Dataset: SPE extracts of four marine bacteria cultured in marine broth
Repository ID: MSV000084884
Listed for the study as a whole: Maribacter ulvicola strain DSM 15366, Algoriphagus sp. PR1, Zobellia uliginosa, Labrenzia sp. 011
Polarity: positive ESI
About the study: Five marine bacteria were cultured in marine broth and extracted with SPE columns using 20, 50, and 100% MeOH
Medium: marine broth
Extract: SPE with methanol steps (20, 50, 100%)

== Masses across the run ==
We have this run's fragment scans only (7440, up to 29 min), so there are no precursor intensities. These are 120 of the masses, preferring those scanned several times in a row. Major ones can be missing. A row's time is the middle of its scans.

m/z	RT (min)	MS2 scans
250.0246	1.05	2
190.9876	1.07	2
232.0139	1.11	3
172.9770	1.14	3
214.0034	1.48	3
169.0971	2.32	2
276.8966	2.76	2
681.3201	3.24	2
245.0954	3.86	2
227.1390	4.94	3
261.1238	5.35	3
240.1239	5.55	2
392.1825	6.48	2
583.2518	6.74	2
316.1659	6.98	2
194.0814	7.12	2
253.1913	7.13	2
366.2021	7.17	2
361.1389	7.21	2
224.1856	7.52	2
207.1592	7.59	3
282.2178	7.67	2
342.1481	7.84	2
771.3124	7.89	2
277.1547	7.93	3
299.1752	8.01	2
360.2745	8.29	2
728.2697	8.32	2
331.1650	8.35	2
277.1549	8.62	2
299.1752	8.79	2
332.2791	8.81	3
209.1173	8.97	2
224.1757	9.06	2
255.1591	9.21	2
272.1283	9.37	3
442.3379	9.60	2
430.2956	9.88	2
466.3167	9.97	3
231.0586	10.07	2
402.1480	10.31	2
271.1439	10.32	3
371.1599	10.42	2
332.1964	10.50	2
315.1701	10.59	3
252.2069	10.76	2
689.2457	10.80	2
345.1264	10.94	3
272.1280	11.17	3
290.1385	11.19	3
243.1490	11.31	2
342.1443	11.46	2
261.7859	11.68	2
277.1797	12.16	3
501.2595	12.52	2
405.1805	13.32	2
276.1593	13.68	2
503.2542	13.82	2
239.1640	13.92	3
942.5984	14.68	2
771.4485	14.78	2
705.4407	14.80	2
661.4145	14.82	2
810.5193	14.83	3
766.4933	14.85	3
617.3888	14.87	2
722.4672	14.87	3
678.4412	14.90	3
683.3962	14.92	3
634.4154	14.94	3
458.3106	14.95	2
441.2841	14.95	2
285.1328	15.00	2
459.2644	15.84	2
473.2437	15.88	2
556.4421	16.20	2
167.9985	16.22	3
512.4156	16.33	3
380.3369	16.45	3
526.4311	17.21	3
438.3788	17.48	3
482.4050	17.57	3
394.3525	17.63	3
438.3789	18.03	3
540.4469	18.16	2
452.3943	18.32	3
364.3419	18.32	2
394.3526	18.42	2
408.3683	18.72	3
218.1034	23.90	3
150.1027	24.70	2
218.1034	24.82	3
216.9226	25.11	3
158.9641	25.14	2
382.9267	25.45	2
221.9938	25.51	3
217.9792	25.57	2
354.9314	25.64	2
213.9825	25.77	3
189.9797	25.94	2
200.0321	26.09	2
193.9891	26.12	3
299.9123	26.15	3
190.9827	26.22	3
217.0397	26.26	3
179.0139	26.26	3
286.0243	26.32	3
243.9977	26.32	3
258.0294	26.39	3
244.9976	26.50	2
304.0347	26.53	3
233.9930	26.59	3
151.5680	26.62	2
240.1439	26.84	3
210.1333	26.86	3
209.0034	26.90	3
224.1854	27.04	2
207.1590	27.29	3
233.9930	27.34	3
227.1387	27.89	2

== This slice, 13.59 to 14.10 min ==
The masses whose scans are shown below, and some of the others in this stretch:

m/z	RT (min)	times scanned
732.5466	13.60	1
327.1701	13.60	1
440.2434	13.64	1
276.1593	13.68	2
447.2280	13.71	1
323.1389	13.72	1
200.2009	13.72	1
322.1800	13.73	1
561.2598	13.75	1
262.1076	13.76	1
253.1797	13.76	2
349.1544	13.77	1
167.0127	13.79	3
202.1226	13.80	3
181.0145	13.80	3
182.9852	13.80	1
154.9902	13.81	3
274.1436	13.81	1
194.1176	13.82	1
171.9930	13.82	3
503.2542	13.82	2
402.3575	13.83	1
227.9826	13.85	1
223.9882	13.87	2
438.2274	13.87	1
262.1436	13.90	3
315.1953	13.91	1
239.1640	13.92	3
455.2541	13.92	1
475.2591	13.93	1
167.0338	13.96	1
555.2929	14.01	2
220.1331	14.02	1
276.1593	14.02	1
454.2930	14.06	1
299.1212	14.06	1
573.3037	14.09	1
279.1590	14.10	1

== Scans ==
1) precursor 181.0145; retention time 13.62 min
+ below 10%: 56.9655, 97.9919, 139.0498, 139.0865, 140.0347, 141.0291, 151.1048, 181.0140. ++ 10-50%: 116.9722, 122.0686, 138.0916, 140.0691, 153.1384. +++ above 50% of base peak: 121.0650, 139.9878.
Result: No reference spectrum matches. No formula scored well.

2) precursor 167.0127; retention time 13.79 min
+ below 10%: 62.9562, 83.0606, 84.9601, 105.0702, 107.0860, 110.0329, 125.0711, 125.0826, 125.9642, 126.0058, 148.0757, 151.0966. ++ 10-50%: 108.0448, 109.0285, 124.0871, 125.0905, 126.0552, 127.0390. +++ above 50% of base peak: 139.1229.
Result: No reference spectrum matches. No formula scored well.

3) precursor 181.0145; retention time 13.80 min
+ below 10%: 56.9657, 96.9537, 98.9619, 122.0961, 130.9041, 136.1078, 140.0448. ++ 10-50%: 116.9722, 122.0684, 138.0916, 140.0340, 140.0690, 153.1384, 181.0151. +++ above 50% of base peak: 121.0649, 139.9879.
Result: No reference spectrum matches. No formula scored well.

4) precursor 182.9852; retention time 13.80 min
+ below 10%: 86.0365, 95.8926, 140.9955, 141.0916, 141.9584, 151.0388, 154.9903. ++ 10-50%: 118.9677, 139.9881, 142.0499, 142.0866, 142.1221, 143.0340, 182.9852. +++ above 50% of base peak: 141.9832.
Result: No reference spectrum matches. No formula scored well.

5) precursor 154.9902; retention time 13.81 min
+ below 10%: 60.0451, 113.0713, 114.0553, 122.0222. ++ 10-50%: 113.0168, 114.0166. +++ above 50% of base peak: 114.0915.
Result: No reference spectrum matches. No formula scored well.

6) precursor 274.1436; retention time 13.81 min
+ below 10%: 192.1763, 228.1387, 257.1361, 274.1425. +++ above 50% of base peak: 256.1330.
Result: Ion C16H20NO3+, likely [M+H]+ of C16H19NO3; structure open. (p = 0.78).
Peak formulas, by exact mass:
- 274.1425 = C16H20NO3+ precursor
- 256.1330 = C16H18NO2+ loss of H2O
- 228.1387 = C15H18NO+ loss of CH2O2

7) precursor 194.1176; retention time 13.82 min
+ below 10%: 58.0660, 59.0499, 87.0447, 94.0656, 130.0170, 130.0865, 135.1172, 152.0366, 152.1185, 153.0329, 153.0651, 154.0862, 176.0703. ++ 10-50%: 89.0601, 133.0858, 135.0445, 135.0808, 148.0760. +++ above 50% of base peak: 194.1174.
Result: Ion C11H16NO2+, likely [M+H]+ of C11H15NO2; structure open. (p = 0.72).
Peak formulas, by exact mass:
- 194.1174 = C11H16NO2+ precursor
- 154.0862 = C8H12NO2+ loss of C3H4
- 148.0760 = C9H10NO+ loss of C2H6O
- 135.1172 = C10H15+ loss of CHNO2
- 135.0808 = C9H11O+ loss of C2H5NO
- 135.0445 = C8H7O2+ loss of C3H9N
- 130.0865 = C6H12NO2+ loss of C5H4
- 94.0656 = C6H8N+
- 87.0447 = C4H7O2+
- 59.0499 = C3H7O+
- 58.0660 = C3H8N+

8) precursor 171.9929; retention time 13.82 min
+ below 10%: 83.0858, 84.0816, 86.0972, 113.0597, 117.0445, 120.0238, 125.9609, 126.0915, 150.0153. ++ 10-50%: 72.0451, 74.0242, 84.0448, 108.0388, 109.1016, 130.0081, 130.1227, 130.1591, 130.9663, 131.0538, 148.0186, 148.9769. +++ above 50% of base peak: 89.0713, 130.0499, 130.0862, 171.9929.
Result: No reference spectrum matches. No formula scored well. By mass alone: 74.0242 C2H4NO2+.

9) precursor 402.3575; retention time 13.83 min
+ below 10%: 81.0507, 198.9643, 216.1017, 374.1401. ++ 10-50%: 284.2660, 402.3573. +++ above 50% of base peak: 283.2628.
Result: Ion formula probably C23H48NO4+. (p = 0.52).
Peak formulas, by exact mass:
- 402.3573 = C23H48NO4+ precursor
- 283.2628 = C18H35O2+

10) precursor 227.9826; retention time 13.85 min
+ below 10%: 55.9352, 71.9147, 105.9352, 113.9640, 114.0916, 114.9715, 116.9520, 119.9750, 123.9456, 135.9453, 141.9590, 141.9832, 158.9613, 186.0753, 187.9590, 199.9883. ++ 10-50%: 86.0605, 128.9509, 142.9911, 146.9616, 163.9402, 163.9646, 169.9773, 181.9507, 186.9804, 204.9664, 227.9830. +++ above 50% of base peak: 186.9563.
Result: Reads as inorganic or metal-containing ion. (p = 0.80)

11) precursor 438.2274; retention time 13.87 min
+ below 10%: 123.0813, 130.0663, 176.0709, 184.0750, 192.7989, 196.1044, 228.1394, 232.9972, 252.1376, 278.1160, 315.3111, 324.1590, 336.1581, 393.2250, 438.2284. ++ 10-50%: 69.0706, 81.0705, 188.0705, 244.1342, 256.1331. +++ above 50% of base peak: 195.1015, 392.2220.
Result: Ion formula probably C26H32NO5+. (p = 0.87).
Peak formulas, by exact mass:
- 438.2284 = C26H32NO5+ precursor
- 392.2220 = C25H30NO3+ loss of CH2O2
- 324.1590 = C20H22NO3+
- 256.1331 = C16H18NO2+
- 252.1376 = C17H18NO+
- 244.1342 = C15H18NO2+
- 195.1015 = C11H15O3+
- 188.0705 = C11H10NO2+
- 176.0709 = C10H10NO2+
- 81.0705 = C6H9+
- 69.0706 = C5H9+

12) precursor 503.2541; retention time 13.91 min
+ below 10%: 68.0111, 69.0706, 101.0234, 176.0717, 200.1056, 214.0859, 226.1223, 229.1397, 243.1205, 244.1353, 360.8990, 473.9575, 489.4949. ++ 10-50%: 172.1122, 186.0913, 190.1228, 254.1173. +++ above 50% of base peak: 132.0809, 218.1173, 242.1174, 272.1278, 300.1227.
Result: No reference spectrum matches. Ranked ion formulas (unconfirmed): C30H35N2O5+, score 0.36. By mass alone: 172.1122 C12H14N+, 132.0809 C9H10N+.

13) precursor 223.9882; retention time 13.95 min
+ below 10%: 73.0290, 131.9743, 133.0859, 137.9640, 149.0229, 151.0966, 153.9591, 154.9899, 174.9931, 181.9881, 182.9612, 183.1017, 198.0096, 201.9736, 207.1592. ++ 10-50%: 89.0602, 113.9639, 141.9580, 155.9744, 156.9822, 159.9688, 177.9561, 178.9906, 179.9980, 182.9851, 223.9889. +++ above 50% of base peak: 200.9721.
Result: Reads as inorganic or metal-containing ion. (p = 0.80)

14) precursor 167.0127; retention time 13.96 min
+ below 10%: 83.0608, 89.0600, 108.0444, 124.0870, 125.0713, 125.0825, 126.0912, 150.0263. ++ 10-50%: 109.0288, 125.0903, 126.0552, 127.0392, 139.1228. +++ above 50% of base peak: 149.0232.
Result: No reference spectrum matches. No formula scored well.

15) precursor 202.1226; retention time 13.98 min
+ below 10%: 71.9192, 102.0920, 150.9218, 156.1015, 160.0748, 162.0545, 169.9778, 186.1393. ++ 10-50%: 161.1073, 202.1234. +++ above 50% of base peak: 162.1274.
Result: Ion formula probably C13H16NO+. (p = 0.68).
Peak formulas, by exact mass:
- 202.1234 = C13H16NO+ precursor
- 160.0748 = C10H10NO+ loss of C3H6
- 102.0920 = C5H12NO+

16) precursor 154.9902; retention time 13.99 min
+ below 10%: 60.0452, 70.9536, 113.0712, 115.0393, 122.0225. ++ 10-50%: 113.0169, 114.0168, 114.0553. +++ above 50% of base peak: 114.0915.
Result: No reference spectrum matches. No formula scored well.

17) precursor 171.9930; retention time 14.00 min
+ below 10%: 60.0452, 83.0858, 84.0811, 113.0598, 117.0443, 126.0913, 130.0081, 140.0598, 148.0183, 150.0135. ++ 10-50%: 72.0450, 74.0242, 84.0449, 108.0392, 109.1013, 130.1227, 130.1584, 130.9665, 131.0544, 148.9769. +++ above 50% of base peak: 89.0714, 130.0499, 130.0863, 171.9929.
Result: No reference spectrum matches. No formula scored well. By mass alone: 74.0242 C2H4NO2+.

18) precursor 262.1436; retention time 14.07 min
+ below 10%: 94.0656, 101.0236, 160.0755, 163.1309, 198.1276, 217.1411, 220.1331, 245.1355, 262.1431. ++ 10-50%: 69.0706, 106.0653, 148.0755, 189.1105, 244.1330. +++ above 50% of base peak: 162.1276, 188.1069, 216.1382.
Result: Level 3: related to the [M+H]+ ion of 3-[N-(4-methylphenyl)carbamoyl]propanoic acid, Cc1ccc(NC(=O)CCC(=O)O)cc1, with +C4H6 (+54.0470 Da). That gives C15H19NO3 ([M+H]+). The formula is firmer than the structure.
Peak formulas, by exact mass:
- 262.1431 = C15H20NO3+ precursor
- 244.1330 = C15H18NO2+ loss of H2O
- 216.1382 = C14H18NO+ loss of CH2O2
- 198.1276 = C14H16N+ loss of CH2O2 + H2O
- 188.1069 = C12H14NO+ loss of C3H6O2
- 162.1276 = C11H16N+
- 106.0653 = C7H8N+
- 101.0236 = C4H5O3+

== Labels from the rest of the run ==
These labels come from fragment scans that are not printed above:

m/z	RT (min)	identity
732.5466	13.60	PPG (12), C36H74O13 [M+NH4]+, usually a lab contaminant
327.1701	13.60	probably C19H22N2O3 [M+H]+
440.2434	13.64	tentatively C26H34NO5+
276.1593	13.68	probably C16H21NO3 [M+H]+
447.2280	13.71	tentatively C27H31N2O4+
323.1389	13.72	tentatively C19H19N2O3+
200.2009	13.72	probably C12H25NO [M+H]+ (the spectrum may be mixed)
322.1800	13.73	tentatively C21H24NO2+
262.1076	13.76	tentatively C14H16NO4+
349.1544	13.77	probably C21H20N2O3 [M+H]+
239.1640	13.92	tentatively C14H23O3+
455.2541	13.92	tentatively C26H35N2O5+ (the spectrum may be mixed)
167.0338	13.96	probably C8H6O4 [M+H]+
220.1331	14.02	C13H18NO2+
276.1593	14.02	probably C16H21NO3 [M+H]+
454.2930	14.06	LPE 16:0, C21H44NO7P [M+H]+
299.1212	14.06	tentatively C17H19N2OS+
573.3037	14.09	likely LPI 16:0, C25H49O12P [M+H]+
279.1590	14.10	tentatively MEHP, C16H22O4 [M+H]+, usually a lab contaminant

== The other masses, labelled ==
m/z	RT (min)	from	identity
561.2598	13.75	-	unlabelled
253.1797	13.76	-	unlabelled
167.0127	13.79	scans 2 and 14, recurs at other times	unlabelled (perhaps background, or a peak's tail)
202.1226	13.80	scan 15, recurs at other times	tentatively C13H16NO+ (perhaps background, or a peak's tail)
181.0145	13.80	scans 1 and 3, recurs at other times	unlabelled (perhaps background, or a peak's tail)
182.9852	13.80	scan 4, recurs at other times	unlabelled (perhaps background, or a peak's tail)
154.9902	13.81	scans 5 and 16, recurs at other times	unlabelled (perhaps background, or a peak's tail)
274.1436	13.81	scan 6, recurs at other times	probably C16H19NO3 [M+H]+ (perhaps background, or a peak's tail)
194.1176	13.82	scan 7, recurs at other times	probably C11H15NO2 [M+H]+ (perhaps background, or a peak's tail)
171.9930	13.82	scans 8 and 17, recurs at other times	unlabelled (perhaps background, or a peak's tail)
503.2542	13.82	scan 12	unlabelled
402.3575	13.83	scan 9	tentatively C23H48NO4+
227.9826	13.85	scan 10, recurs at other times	probably an inorganic or metal-containing ion (perhaps background, or a peak's tail)
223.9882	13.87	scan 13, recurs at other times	probably an inorganic or metal-containing ion (perhaps background, or a peak's tail)
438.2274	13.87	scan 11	tentatively C26H32NO5+
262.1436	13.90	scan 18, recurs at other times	probably C15H19NO3 [M+H]+ (perhaps background, or a peak's tail)
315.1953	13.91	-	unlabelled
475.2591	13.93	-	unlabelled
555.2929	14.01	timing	probably [M+H-H2O]+ of the molecule that gives 573.3037 (likely LPI 16:0)

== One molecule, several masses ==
- At 14.09 min, 2 masses probably come from one molecule, likely LPI 16:0 (C25H49O12P): 573.3037 [M+H]+ and 555.2929 [M+H-H2O]+.